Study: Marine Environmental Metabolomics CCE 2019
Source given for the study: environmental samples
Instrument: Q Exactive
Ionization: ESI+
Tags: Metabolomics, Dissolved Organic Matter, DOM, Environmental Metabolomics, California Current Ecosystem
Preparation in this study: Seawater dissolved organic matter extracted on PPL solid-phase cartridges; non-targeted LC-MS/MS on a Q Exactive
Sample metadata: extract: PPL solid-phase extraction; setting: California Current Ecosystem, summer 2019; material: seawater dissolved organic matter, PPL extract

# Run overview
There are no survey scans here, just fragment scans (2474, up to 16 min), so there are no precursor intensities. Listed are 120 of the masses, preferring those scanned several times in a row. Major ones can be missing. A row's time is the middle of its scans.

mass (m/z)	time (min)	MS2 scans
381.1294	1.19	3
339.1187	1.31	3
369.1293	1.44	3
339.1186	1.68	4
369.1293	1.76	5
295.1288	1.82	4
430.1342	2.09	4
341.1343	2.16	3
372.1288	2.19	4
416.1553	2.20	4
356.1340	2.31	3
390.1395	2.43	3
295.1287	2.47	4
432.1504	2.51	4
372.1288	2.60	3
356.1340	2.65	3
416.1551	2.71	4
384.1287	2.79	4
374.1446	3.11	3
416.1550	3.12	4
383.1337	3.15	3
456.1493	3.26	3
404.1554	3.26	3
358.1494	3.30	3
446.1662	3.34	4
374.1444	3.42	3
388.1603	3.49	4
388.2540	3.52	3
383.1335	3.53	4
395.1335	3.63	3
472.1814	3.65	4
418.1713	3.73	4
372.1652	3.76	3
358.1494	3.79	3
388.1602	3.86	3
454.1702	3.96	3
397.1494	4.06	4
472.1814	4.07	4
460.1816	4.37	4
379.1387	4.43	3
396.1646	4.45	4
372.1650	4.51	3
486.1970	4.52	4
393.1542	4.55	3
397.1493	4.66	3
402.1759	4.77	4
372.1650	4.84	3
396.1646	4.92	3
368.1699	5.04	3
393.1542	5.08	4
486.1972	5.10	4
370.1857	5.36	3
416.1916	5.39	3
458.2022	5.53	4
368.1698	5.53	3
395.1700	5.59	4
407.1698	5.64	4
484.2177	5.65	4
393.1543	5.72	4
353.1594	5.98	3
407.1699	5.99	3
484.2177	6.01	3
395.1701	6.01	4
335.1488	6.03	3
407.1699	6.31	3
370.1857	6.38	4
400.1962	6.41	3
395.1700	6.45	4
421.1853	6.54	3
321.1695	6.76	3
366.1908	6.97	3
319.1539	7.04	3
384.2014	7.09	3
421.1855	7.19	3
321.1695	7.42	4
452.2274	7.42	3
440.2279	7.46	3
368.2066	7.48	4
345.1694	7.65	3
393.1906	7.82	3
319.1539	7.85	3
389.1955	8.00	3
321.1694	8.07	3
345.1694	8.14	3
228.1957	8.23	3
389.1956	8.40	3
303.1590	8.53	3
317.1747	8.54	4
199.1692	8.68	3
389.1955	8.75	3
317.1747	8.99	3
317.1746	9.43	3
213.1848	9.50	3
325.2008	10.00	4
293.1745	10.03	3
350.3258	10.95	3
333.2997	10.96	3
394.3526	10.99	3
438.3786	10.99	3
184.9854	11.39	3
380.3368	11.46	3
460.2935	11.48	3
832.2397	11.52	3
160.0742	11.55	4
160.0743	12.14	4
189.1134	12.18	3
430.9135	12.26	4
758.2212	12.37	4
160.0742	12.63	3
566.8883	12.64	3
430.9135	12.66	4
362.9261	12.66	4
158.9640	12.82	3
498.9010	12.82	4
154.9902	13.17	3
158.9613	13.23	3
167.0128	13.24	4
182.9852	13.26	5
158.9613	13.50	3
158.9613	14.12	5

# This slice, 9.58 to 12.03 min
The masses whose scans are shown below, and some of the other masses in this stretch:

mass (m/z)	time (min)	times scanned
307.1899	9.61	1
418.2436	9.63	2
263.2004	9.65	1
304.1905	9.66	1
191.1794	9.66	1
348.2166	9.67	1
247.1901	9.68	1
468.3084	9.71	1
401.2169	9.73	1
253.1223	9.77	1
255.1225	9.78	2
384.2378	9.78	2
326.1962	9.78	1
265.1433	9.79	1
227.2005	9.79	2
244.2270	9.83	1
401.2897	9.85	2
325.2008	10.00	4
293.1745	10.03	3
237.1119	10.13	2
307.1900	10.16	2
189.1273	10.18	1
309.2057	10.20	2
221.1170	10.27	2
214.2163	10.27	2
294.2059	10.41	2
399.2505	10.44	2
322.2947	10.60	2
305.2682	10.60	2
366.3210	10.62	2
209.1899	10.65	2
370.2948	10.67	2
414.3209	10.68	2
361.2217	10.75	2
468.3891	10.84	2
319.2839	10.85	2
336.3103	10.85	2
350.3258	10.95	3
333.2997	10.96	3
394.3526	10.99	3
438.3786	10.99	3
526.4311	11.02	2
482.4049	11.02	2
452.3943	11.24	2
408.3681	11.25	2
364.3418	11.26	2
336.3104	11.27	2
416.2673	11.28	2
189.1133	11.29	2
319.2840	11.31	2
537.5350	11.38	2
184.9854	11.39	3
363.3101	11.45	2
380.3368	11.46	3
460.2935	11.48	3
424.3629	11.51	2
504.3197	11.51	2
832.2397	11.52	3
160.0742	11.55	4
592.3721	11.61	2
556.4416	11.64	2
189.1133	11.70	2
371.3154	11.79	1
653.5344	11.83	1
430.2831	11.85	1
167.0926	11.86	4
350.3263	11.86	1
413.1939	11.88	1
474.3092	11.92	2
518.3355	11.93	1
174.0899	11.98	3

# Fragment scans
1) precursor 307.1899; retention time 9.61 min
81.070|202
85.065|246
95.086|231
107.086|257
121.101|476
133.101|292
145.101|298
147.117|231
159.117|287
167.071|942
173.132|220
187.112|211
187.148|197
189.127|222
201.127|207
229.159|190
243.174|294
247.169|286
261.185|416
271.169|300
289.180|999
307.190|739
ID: Ion formula C18H27O4+; adduct and structure open.
Peak assignments:
- m/z 307.190 precursor
- m/z 289.180 C18H25O3+ (loss of H2O)
- m/z 271.169 C18H23O2+ (loss of 2 H2O)
- m/z 261.185 C17H25O2+ (loss of CH2O2)
- m/z 247.169 C16H23O2+ (loss of C2H4O2)
- m/z 243.174 C17H23O+ (loss of CH2O2 + H2O)
- m/z 229.159 C16H21O+ (loss of C2H6O3)
- m/z 201.127 C14H17O+ (loss of C4H10O3)
- m/z 189.127 C13H17O+ (loss of C5H10O3)
- m/z 187.148 C14H19+ (loss of C4H8O4)
- m/z 187.112 C13H15O+ (loss of C5H12O3)
- m/z 173.132 C13H17+ (loss of C5H10O4)
- m/z 167.071 C9H11O3+ (loss of C9H16O)
- m/z 159.117 C12H15+ (loss of C6H12O4)
- m/z 147.117 C11H15+ (loss of C7H12O4)
- m/z 145.101 C11H13+ (loss of C7H14O4)
- m/z 133.101 C10H13+ (loss of C8H14O4)
- m/z 121.101 C9H13+ (loss of C9H14O4)
- m/z 107.086 C8H11+
- m/z 95.086 C7H11+
- m/z 85.065 C5H9O+
- m/z 81.070 C6H9+

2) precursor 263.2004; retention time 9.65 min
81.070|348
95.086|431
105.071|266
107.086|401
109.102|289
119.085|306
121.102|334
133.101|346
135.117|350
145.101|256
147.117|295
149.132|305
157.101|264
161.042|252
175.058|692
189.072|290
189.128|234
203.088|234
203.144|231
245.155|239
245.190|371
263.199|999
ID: Precursor loses H2O to 245.190. Low-mass fragments fit 149.132 C11H17+, 147.117 C11H15+, 145.101 C11H13+, 135.117 C10H15+, 133.101 C10H13+, 121.102 C9H13+, 119.085 C9H11+, 109.102 C8H13+, 107.086 C8H11+, 105.071 C8H9+, 95.086 C7H11+, 81.070 C6H9+.

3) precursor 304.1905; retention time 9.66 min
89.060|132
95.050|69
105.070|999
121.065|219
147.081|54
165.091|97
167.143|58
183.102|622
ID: Ion formula C18H26NO3+; adduct and structure open.
Peak assignments:
- m/z 183.102 C10H15O3+ (loss of C8H11N)
- m/z 167.143 C11H19O+ (loss of C7H7NO2)
- m/z 165.091 C10H13O2+ (loss of C8H13NO)
- m/z 147.081 C10H11O+ (loss of C8H15NO2)
- m/z 121.065 C8H9O+ (loss of C10H17NO2)
- m/z 105.070 C8H9+ (loss of C10H17NO3)
- m/z 95.050 C6H7O+

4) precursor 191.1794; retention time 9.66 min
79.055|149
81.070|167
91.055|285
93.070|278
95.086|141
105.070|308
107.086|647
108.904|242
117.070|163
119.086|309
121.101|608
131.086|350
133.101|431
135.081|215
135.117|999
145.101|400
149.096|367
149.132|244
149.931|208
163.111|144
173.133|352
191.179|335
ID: Ion formula C14H23+; adduct and structure open.
Peak assignments:
- m/z 191.179 precursor
- m/z 149.132 C11H17+ (loss of C3H6)
- m/z 135.117 C10H15+ (loss of C4H8)
- m/z 133.101 C10H13+ (loss of C4H10)
- m/z 121.101 C9H13+ (loss of C5H10)
- m/z 119.086 C9H11+ (loss of C5H12)
- m/z 107.086 C8H11+ (loss of C6H12)
- m/z 105.070 C8H9+ (loss of C6H14)
- m/z 95.086 C7H11+ (loss of C7H12)
- m/z 93.070 C7H9+ (loss of C7H14)
- m/z 91.055 C7H7+ (loss of C7H16)
- m/z 81.070 C6H9+ (loss of C8H14)
- m/z 79.055 C6H7+ (loss of C8H16)

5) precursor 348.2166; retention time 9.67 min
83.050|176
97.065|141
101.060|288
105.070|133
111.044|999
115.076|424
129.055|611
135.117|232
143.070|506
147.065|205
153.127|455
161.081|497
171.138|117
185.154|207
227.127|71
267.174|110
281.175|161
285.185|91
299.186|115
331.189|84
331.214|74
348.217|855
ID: Ion formula C20H30NO4+; adduct and structure open.
Peak assignments:
- m/z 348.217 precursor
- m/z 285.185 C19H25O2+ (loss of CH5NO2)
- m/z 281.175 C16H25O4+ (loss of C4H5N)
- m/z 267.174 C19H23O+
- m/z 185.154 C11H21O2+ (loss of C9H9NO2)
- m/z 171.138 C10H19O2+ (loss of C10H11NO2)
- m/z 161.081 C7H13O4+ (loss of C13H17N)
- m/z 153.127 C10H17O+ (loss of C10H13NO3)
- m/z 147.065 C6H11O4+
- m/z 143.070 C7H11O3+
- m/z 135.117 C10H15+
- m/z 129.055 C6H9O3+
- m/z 115.076 C6H11O2+
- m/z 111.044 C6H7O2+
- m/z 105.070 C8H9+
- m/z 101.060 C5H9O2+
- m/z 97.065 C6H9O+
- m/z 83.050 C5H7O+

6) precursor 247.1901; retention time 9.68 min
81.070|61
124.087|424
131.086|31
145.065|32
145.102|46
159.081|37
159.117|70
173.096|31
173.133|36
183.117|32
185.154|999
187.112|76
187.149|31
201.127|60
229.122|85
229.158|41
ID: Ion C13H27O4+, likely [M+H]+ of C13H26O4; structure open.
Peak assignments:
- m/z 185.154 C11H21O2+ (loss of C2H6O2)
- m/z 159.117 C12H15+
- m/z 145.102 C11H13+
- m/z 81.070 C6H9+
Chance of each structure for C13H26O4 [M+H]+:
- 2-(2-hydroxyethoxy)ethyl nonanoate, CCCCCCCCC(=O)OCCOCCO: 19%
- 2-(2-hydroxyethoxy)ethyl 7-methyloctanoate, CC(C)CCCCCC(=O)OCCOCCO (in silico): 5%
- something else: 76%

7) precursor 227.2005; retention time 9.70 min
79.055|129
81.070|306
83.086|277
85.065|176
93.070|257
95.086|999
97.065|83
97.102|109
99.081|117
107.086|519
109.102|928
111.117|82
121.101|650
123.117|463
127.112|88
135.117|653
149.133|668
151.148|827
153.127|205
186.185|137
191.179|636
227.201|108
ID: Ion formula C14H27O2+; adduct and structure open.
Peak assignments:
- m/z 227.201 precursor
- m/z 191.179 C14H23+ (loss of 2 H2O)
- m/z 153.127 C10H17O+ (loss of C4H10O)
- m/z 151.148 C11H19+ (loss of C3H8O2)
- m/z 149.133 C11H17+
- m/z 127.112 C8H15O+ (loss of C6H12O)
- m/z 123.117 C9H15+ (loss of C5H12O2)
- m/z 121.101 C9H13+
- m/z 111.117 C8H15+ (loss of C6H12O2)
- m/z 109.102 C8H13+ (loss of C6H14O2)
- m/z 107.086 C8H11+
- m/z 99.081 C6H11O+ (loss of C8H16O)
- m/z 97.102 C7H13+ (loss of C7H14O2)
- m/z 97.065 C6H9O+ (loss of C8H18O)
- m/z 95.086 C7H11+ (loss of C7H16O2)
- m/z 93.070 C7H9+
- m/z 85.065 C5H9O+ (loss of C9H18O)
- m/z 83.086 C6H11+ (loss of C8H16O2)
- m/z 81.070 C6H9+ (loss of C8H18O2)
- m/z 79.055 C6H7+

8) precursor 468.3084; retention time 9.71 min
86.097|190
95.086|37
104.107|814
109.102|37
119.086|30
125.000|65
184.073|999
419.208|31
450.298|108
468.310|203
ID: LPC 14:0, C22H46NO7P, [M+H]+; lysophosphatidylcholine by its class-specific fragments.
Peak assignments:
- m/z 468.310 precursor
- m/z 450.298 C22H45NO6P+ (loss of H2O)
- m/z 184.073 C5H15NO4P+
- m/z 125.000 C2H6O4P+
- m/z 104.107 C5H14NO+
- m/z 86.097 C5H12N+

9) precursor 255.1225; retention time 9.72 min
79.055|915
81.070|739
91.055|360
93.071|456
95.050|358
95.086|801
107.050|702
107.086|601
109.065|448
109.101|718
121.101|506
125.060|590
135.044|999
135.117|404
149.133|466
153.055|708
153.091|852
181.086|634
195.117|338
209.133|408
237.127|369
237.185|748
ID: Ion formula C13H19O5+; adduct and structure open.
Peak assignments:
- m/z 181.086 C10H13O3+ (loss of C3H6O2)
- m/z 153.091 C9H13O2+ (loss of C4H6O3)
- m/z 153.055 C8H9O3+ (loss of C5H10O2)
- m/z 149.133 C11H17+ (loss of C2H2O5)
- m/z 135.117 C10H15+ (loss of C3H4O5)
- m/z 135.044 C8H7O2+ (loss of C5H12O3)
- m/z 125.060 C7H9O2+ (loss of C6H10O3)
- m/z 121.101 C9H13+ (loss of C4H6O5)
- m/z 109.101 C8H13+ (loss of C5H6O5)
- m/z 109.065 C7H9O+ (loss of C6H10O4)
- m/z 107.086 C8H11+ (loss of C5H8O5)
- m/z 107.050 C7H7O+ (loss of C6H12O4)
- m/z 95.086 C7H11+ (loss of C6H8O5)
- m/z 95.050 C6H7O+ (loss of C7H12O4)
- m/z 93.071 C7H9+ (loss of C6H10O5)
- m/z 91.055 C7H7+ (loss of C6H12O5)
- m/z 81.070 C6H9+ (loss of C7H10O5)
- m/z 79.055 C6H7+ (loss of C7H12O5)

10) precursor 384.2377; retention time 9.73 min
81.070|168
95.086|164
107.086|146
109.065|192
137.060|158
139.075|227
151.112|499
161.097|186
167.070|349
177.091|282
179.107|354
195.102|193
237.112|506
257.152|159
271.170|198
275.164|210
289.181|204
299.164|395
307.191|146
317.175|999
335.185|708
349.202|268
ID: Ion C20H34NO6+, likely [M+NH4]+ of C20H30O6; structure open.
Peak assignments:
- m/z 349.202 C20H29O5+ (loss of H2O + NH3)
- m/z 317.175 C19H25O4+
- m/z 307.191 C18H27O4+ (loss of C2H7NO2)
- m/z 299.164 C19H23O3+
- m/z 289.181 C18H25O3+
- m/z 271.170 C18H23O2+
- m/z 237.112 C13H17O4+ (loss of C7H17NO2)
- m/z 195.102 C11H15O3+ (loss of C9H19NO3)
- m/z 179.107 C11H15O2+
- m/z 177.091 C11H13O2+
- m/z 167.070 C9H11O3+
- m/z 161.097 C11H13O+
- m/z 151.112 C10H15O+
- m/z 139.075 C8H11O2+
- m/z 137.060 C8H9O2+
- m/z 109.065 C7H9O+
- m/z 107.086 C8H11+
- m/z 95.086 C7H11+
- m/z 81.070 C6H9+

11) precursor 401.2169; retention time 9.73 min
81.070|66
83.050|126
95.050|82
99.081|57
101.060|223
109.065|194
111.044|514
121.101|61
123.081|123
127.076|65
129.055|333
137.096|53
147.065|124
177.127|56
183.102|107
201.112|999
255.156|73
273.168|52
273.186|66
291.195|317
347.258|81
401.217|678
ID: Ion formula C20H33O8+; adduct and structure open.
Peak assignments:
- m/z 401.217 precursor
- m/z 291.195 C18H27O3+ (loss of C2H6O5)
- m/z 273.186 C18H25O2+
- m/z 201.112 C10H17O4+
- m/z 183.102 C10H15O3+
- m/z 177.127 C12H17O+
- m/z 147.065 C6H11O4+
- m/z 137.096 C9H13O+
- m/z 129.055 C6H9O3+
- m/z 127.076 C7H11O2+
- m/z 123.081 C8H11O+
- m/z 121.101 C9H13+
- m/z 111.044 C6H7O2+
- m/z 109.065 C7H9O+
- m/z 101.060 C5H9O2+
- m/z 99.081 C6H11O+
- m/z 95.050 C6H7O+
- m/z 83.050 C5H7O+
- m/z 81.070 C6H9+

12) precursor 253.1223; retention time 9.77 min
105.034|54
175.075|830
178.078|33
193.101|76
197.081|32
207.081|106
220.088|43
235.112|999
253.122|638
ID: Ion C17H17O2+, likely [M+H]+ of C17H16O2; structure open.
Peak assignments:
- m/z 253.122 precursor
- m/z 235.112 C17H15O+ (loss of H2O)
- m/z 207.081 C15H11O+ (loss of C2H6O)
- m/z 193.101 C15H13+ (loss of C2H4O2)
- m/z 175.075 C11H11O2+ (loss of C6H6)
- m/z 105.034 C7H5O+ (loss of C10H12O)

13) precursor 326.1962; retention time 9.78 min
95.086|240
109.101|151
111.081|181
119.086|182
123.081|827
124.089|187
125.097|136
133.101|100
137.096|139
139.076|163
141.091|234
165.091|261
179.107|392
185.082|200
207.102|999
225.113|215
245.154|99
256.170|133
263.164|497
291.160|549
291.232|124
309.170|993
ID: Ion C17H28NO5+, likely [M+NH4]+ of C17H24O5; structure open.
Peak assignments:
- m/z 309.170 C17H25O5+ (loss of NH3)
- m/z 291.160 C17H23O4+ (loss of H2O + NH3)
- m/z 263.164 C16H23O3+ (loss of CH5NO2)
- m/z 245.154 C16H21O2+
- m/z 225.113 C12H17O4+ (loss of C5H11NO)
- m/z 207.102 C12H15O3+ (loss of C5H13NO2)
- m/z 185.082 C9H13O4+ (loss of C8H15NO)
- m/z 179.107 C11H15O2+ (loss of C6H13NO3)
- m/z 165.091 C10H13O2+ (loss of C7H15NO3)
- m/z 141.091 C8H13O2+ (loss of C9H15NO3)
- m/z 139.076 C8H11O2+ (loss of C9H17NO3)
- m/z 137.096 C9H13O+ (loss of C8H15NO4)
- m/z 133.101 C10H13+ (loss of C7H15NO5)
- m/z 125.097 C8H13O+
- m/z 123.081 C8H11O+
- m/z 119.086 C9H11+
- m/z 111.081 C7H11O+
- m/z 109.101 C8H13+
- m/z 95.086 C7H11+

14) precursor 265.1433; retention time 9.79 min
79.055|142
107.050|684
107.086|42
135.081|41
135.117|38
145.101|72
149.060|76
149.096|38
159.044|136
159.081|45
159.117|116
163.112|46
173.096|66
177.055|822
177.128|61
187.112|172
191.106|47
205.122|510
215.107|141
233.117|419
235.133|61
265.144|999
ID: Ion formula C15H21O4+; adduct and structure open.
Peak assignments:
- m/z 265.144 precursor
- m/z 235.133 C14H19O3+ (loss of CH2O)
- m/z 233.117 C14H17O3+ (loss of CH4O)
- m/z 215.107 C14H15O2+
- m/z 205.122 C13H17O2+ (loss of C2H4O2)
- m/z 191.106 C12H15O2+ (loss of C3H6O2)
- m/z 187.112 C13H15O+ (loss of C2H6O3)
- m/z 177.128 C12H17O+ (loss of C3H4O3)
- m/z 177.055 C10H9O3+ (loss of C5H12O)
- m/z 173.096 C12H13O+ (loss of C3H8O3)
- m/z 163.112 C11H15O+ (loss of C4H6O3)
- m/z 159.117 C12H15+ (loss of C3H6O4)
- m/z 159.081 C11H11O+ (loss of C4H10O3)
- m/z 149.096 C10H13O+ (loss of C5H8O3)
- m/z 149.060 C9H9O2+ (loss of C6H12O2)
- m/z 145.101 C11H13+ (loss of C4H8O4)
- m/z 135.117 C10H15+ (loss of C5H6O4)
- m/z 135.081 C9H11O+ (loss of C6H10O3)
- m/z 107.086 C8H11+ (loss of C7H10O4)
- m/z 107.050 C7H7O+ (loss of C8H14O3)
- m/z 79.055 C6H7+ (loss of C9H14O4)

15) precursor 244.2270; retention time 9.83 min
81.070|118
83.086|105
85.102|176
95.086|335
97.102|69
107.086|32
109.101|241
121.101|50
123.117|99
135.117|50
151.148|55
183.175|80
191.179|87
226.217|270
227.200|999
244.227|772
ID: [M+H]+ of C14H29NO2; a weak lead is N-lauroylethanolamine, CCCCCCCCCCCC(=O)NCCO or something close to it. Likely class: Organonitrogen compounds.
Peak assignments:
- m/z 244.227 precursor
- m/z 227.200 C14H27O2+ (loss of NH3)
- m/z 226.217 C14H28NO+ (loss of H2O)
- m/z 191.179 C14H23+ (loss of 2 H2O + NH3)
- m/z 183.175 C12H23O+ (loss of C2H7NO)
- m/z 151.148 C11H19+
- m/z 123.117 C9H15+
- m/z 121.101 C9H13+
- m/z 109.101 C8H13+
- m/z 97.102 C7H13+ (loss of C7H17NO2)
- m/z 95.086 C7H11+
- m/z 85.102 C6H13+ (loss of C8H17NO2)
- m/z 83.086 C6H11+ (loss of C8H19NO2)
- m/z 81.070 C6H9+

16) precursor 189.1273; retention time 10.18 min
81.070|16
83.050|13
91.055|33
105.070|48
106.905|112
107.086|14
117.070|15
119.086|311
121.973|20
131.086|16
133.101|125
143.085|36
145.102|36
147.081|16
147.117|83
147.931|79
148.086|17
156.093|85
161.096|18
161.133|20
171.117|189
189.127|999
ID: Ion formula probably C13H17O+.
Peak assignments:
- m/z 189.127 precursor
- m/z 171.117 C13H15+ (loss of H2O)
- m/z 161.133 C12H17+ (loss of CO)
- m/z 161.096 C11H13O+ (loss of C2H4)
- m/z 156.093 C12H12+•
- m/z 147.117 C11H15+ (loss of C2H2O)
- m/z 147.081 C10H11O+ (loss of C3H6)
- m/z 145.102 C11H13+ (loss of C2H4O)
- m/z 143.085 C11H11+ (loss of C2H6O)
- m/z 133.101 C10H13+ (loss of C3H4O)
- m/z 131.086 C10H11+ (loss of C3H6O)
- m/z 119.086 C9H11+ (loss of C4H6O)
- m/z 117.070 C9H9+ (loss of C4H8O)
- m/z 107.086 C8H11+ (loss of C5H6O)
- m/z 105.070 C8H9+ (loss of C5H8O)
- m/z 91.055 C7H7+ (loss of C6H10O)
- m/z 83.050 C5H7O+ (loss of C8H10)
- m/z 81.070 C6H9+ (loss of C7H8O)

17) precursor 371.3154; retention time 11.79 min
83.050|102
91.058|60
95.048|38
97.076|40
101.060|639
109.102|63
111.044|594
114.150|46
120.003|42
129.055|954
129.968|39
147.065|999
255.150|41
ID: Likely Di(2-ethylhexyl) adipate, CCCCC(CC)COC(=O)CCCCC(=O)OCC(CC)CCCC (C22H42O4, [M+H]+). Likely class: Fatty Acyls.
Peak assignments:
- m/z 147.065 C6H11O4+
- m/z 129.055 C6H9O3+
- m/z 111.044 C6H7O2+
- m/z 109.102 C8H13+
- m/z 101.060 C5H9O2+
- m/z 83.050 C5H7O+
Chance of each structure for C22H42O4 [M+H]+:
- Di(2-ethylhexyl) adipate, CCCCC(CC)COC(=O)CCCCC(=O)OCC(CC)CCCC: 70%
- bis(2,2,4-trimethylpentyl) hexanedioate, CC(C)CC(C)(C)COC(=O)CCCCC(=O)OCC(C)(C)CC(C)C: 5%
- Dioctyl adipate, CCCCCCCCOC(=O)CCCCC(=O)OCCCCCCCC: 4%
- something else: 21%

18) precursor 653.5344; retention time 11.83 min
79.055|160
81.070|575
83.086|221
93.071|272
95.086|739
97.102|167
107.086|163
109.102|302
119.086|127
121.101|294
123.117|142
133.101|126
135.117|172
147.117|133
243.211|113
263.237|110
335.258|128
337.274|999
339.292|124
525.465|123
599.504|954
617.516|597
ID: Ion formula probably C39H73O7+.
Peak assignments:
- m/z 617.516 C39H69O5+ (loss of 2 H2O)
- m/z 599.504 C39H67O4+ (loss of 3 H2O)
- m/z 337.274 C21H37O3+
- m/z 335.258 C21H35O3+
- m/z 263.237 C18H31O+
- m/z 243.211 C18H27+
- m/z 147.117 C11H15+
- m/z 135.117 C10H15+
- m/z 133.101 C10H13+
- m/z 123.117 C9H15+
- m/z 121.101 C9H13+
- m/z 119.086 C9H11+
- m/z 109.102 C8H13+
- m/z 107.086 C8H11+
- m/z 97.102 C7H13+
- m/z 95.086 C7H11+
- m/z 93.071 C7H9+
- m/z 83.086 C6H11+
- m/z 81.070 C6H9+
- m/z 79.055 C6H7+

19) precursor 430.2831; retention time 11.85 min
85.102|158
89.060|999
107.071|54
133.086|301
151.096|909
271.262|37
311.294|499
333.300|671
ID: [M+NH4]+ of C19H40O7S; probably 2-[2-(2-tridecoxyethoxy)ethoxy]ethyl hydrogen sulfate, CCCCCCCCCCCCCOCCOCCOCCOS(=O)(=O)O or a near isomer. Likely class: Organic sulfuric acids and derivatives.
Peak assignments:
- m/z 151.096 C6H15O4+
- m/z 133.086 C6H13O3+
- m/z 107.071 C4H11O3+
- m/z 89.060 C4H9O2+
- m/z 85.102 C6H13+

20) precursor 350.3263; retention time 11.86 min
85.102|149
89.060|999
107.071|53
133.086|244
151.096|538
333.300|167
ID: [M+NH4]+ of C19H40O4; a weak lead is 2-[2-(2-tridecoxyethoxy)ethoxy]ethanol, CCCCCCCCCCCCCOCCOCCOCCO or something close to it. Likely class: Organooxygen compounds.
Peak assignments:
- m/z 151.096 C6H15O4+ (loss of C13H29N)
- m/z 107.071 C4H11O3+
- m/z 85.102 C6H13+
Chance of each structure for C19H40O4 [M+NH4]+:
- 2-[2-(2-tridecoxyethoxy)ethoxy]ethanol, CCCCCCCCCCCCCOCCOCCOCCO: 35%
- something else: 65%

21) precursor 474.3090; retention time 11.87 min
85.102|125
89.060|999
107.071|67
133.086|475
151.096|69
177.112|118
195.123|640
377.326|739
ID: [M+NH4]+ of C21H44O8S; a weak lead is CCCCCCCCCCCCCOCCOCCOCCOCCOS(=O)(=O)O or something close to it. Likely class: Organic sulfuric acids and derivatives.
Peak assignments:
- m/z 377.326 C21H45O5+ (loss of H3NO3S)
- m/z 195.123 C8H19O5+
- m/z 177.112 C8H17O4+
- m/z 151.096 C6H15O4+
- m/z 133.086 C6H13O3+
- m/z 107.071 C4H11O3+
- m/z 89.060 C4H9O2+
- m/z 85.102 C6H13+

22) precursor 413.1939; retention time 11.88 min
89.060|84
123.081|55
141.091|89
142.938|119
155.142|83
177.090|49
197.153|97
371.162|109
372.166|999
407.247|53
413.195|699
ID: Low-mass fragments fit 123.081 C8H11O+, 89.060 C4H9O2+.

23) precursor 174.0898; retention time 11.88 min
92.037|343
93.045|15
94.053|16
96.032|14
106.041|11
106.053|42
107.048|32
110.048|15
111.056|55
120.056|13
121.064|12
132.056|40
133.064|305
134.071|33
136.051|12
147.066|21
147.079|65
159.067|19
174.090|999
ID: Precursor loses HCN to 147.079. Low-mass fragments fit 159.067 C8H7N4+, 147.066 C7H7N4+, 134.071 C7H8N3+, 132.056 C7H6N3+.

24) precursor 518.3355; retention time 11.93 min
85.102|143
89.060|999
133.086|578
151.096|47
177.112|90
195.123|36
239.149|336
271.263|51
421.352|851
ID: [M+NH4]+ of C23H48O9S; probably CCCCCCCCCCCCCOCCOCCOCCOCCOCCOS(=O)(=O)O or a near isomer. Likely class: Organic sulfuric acids and derivatives.
Peak assignments:
- m/z 421.352 C23H49O6+ (loss of H3NO3S)
- m/z 271.263 C17H35O2+
- m/z 239.149 C10H23O6+
- m/z 177.112 C8H17O4+
- m/z 151.096 C6H15O4+
- m/z 133.086 C6H13O3+
- m/z 89.060 C4H9O2+
- m/z 85.102 C6H13+

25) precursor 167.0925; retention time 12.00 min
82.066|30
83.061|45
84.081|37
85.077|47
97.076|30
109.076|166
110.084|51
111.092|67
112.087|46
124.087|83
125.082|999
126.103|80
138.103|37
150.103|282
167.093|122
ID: Ion C7H11N4O+, likely [M+H]+ of C7H10N4O; structure open. Likely class: Organonitrogen compounds.
Peak assignments:
- m/z 167.093 precursor
- m/z 125.082 C5H9N4+ (loss of C2H2O)
- m/z 124.087 C6H10N3+ (loss of HNCO)
- m/z 112.087 C5H10N3+ (loss of C2HNO)
- m/z 111.092 C6H11N2+ (loss of CN2O)
- m/z 109.076 C6H9N2+ (loss of CH2N2O)
- m/z 85.077 C4H9N2+ (loss of C3H2N2O)
- m/z 83.061 C4H7N2+ (loss of C3H4N2O)
Chance of each structure for C7H10N4O [M+H]+:
- CC(=O)Nc1nc(C)nc(C)n1 (in silico): 9%
- CC(=O)Nc1nnc(C)c(C)n1 (in silico): 5%
- N-(4-amino-2-methylpyrimidin-5-yl)acetamide, CC(=O)Nc1cnc(C)nc1N: 4%
- something else: 82%

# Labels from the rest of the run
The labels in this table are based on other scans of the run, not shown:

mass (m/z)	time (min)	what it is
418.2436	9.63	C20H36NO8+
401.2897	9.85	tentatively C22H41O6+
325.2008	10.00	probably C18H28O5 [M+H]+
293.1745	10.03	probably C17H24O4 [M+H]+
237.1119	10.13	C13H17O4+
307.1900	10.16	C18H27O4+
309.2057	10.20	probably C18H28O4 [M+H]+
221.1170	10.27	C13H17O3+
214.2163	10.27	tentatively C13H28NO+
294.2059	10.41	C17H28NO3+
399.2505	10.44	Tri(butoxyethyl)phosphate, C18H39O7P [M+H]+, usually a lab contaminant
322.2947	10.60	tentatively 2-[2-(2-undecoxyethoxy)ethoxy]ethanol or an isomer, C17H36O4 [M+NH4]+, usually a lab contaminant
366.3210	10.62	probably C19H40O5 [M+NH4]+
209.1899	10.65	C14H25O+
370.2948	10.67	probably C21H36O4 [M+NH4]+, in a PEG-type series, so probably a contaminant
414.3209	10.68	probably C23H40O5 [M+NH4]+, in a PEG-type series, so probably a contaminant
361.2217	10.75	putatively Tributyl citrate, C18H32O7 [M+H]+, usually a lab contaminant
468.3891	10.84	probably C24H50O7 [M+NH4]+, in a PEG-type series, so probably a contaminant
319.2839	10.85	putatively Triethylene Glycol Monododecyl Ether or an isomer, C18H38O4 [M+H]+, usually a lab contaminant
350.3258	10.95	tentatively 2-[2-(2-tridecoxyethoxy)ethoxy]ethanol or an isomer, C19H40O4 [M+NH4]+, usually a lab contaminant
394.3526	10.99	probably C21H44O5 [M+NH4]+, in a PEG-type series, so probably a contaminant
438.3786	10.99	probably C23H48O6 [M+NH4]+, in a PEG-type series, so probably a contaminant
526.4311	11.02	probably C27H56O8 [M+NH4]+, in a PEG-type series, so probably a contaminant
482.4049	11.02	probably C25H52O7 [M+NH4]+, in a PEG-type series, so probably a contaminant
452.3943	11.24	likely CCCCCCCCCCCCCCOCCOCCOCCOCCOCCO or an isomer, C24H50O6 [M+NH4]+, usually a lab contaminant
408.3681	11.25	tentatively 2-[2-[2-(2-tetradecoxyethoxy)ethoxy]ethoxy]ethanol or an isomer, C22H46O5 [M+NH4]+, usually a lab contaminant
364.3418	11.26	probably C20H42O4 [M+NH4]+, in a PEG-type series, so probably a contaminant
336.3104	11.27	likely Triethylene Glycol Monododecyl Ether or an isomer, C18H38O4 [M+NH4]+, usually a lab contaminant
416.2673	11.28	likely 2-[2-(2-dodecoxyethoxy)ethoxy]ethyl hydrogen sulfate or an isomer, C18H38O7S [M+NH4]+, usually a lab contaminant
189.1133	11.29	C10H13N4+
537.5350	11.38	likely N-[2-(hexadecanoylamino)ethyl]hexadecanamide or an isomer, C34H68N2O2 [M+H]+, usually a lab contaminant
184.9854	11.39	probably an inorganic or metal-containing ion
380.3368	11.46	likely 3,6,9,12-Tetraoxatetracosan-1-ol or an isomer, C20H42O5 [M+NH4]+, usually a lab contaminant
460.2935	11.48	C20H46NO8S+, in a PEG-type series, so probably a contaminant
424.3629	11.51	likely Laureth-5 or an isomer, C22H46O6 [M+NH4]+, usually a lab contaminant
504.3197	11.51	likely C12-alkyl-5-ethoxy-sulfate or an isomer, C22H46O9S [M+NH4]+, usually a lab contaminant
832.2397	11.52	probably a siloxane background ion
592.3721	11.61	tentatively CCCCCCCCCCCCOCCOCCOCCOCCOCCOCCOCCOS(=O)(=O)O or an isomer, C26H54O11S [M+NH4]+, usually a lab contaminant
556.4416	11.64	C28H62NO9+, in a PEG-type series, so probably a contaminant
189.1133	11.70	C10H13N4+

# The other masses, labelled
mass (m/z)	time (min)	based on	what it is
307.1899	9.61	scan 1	C18H27O4+
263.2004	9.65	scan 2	unknown
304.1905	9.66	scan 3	C18H26NO3+
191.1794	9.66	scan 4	C14H23+
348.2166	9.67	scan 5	C20H30NO4+
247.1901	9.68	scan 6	probably C13H26O4 [M+H]+
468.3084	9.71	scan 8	LPC 14:0, C22H46NO7P [M+H]+
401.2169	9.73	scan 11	C20H33O8+
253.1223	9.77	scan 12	probably C17H16O2 [M+H]+
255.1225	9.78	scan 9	C13H19O5+
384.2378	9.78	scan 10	probably C20H30O6 [M+NH4]+
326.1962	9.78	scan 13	probably C17H24O5 [M+NH4]+
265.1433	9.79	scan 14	C15H21O4+
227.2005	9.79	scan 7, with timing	probably [M+H-NH3]+ of the molecule that gives 244.2270 (tentatively N-lauroylethanolamine or an isomer)
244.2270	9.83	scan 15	tentatively N-lauroylethanolamine or an isomer, C14H29NO2 [M+H]+
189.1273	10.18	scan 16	tentatively C13H17O+
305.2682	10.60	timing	probably [M+H]+ of the molecule that gives 322.2947 (tentatively 2-[2-(2-undecoxyethoxy)ethoxy]ethanol or an isomer), usually a lab contaminant
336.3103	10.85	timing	probably [M+NH4]+ of the molecule that gives 319.2839 (putatively Triethylene Glycol Monododecyl Ether or an isomer), usually a lab contaminant
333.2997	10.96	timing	probably [M+H]+ of the molecule that gives 350.3258 (tentatively 2-[2-(2-tridecoxyethoxy)ethoxy]ethanol or an isomer), usually a lab contaminant
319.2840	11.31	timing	probably [M+H]+ of the molecule that gives 336.3104 (likely Triethylene Glycol Monododecyl Ether or an isomer), usually a lab contaminant
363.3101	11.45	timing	probably [M+H]+ of the molecule that gives 380.3368 (likely 3,6,9,12-Tetraoxatetracosan-1-ol or an isomer), usually a lab contaminant
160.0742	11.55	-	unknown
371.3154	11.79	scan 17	likely Di(2-ethylhexyl) adipate, C22H42O4 [M+H]+, usually a lab contaminant
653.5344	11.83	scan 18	tentatively C39H73O7+
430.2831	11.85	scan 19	likely 2-[2-(2-tridecoxyethoxy)ethoxy]ethyl hydrogen sulfate or an isomer, C19H40O7S [M+NH4]+, usually a lab contaminant
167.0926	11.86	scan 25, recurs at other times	probably C7H10N4O [M+H]+ (perhaps background, or a peak's tail)
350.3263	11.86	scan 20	tentatively 2-[2-(2-tridecoxyethoxy)ethoxy]ethanol or an isomer, C19H40O4 [M+NH4]+, usually a lab contaminant
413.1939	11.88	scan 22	unknown
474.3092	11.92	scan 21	tentatively CCCCCCCCCCCCCOCCOCCOCCOCCOS(=O)(=O)O or an isomer, C21H44O8S [M+NH4]+, usually a lab contaminant
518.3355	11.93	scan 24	likely CCCCCCCCCCCCCOCCOCCOCCOCCOCCOS(=O)(=O)O or an isomer, C23H48O9S [M+NH4]+, usually a lab contaminant
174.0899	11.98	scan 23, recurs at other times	unknown (perhaps background, or a peak's tail)

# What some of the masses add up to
- At 9.83 min, 2 masses probably come from one molecule, tentatively N-lauroylethanolamine or an isomer (C14H29NO2): 244.2270 [M+H]+ and 227.2005 [M+H-NH3]+.
- At 10.60 min, 2 masses probably come from one molecule, tentatively 2-[2-(2-undecoxyethoxy)ethoxy]ethanol or an isomer (C17H36O4), usually a lab contaminant: 322.2947 [M+NH4]+ and 305.2682 [M+H]+.
- At 10.85 min, 2 masses probably come from one molecule, putatively Triethylene Glycol Monododecyl Ether or an isomer (C18H38O4), usually a lab contaminant: 319.2839 [M+H]+ and 336.3103 [M+NH4]+.
- At 10.95 min, 2 masses probably come from one molecule, tentatively 2-[2-(2-tridecoxyethoxy)ethoxy]ethanol or an isomer (C19H40O4), usually a lab contaminant: 350.3258 [M+NH4]+ and 333.2997 [M+H]+.
- At 11.27 min, 2 masses probably come from one molecule, likely Triethylene Glycol Monododecyl Ether or an isomer (C18H38O4), usually a lab contaminant: 336.3104 [M+NH4]+ and 319.2840 [M+H]+.
- At 11.46 min, 2 masses probably come from one molecule, likely 3,6,9,12-Tetraoxatetracosan-1-ol or an isomer (C20H42O5), usually a lab contaminant: 380.3368 [M+NH4]+ and 363.3101 [M+H]+.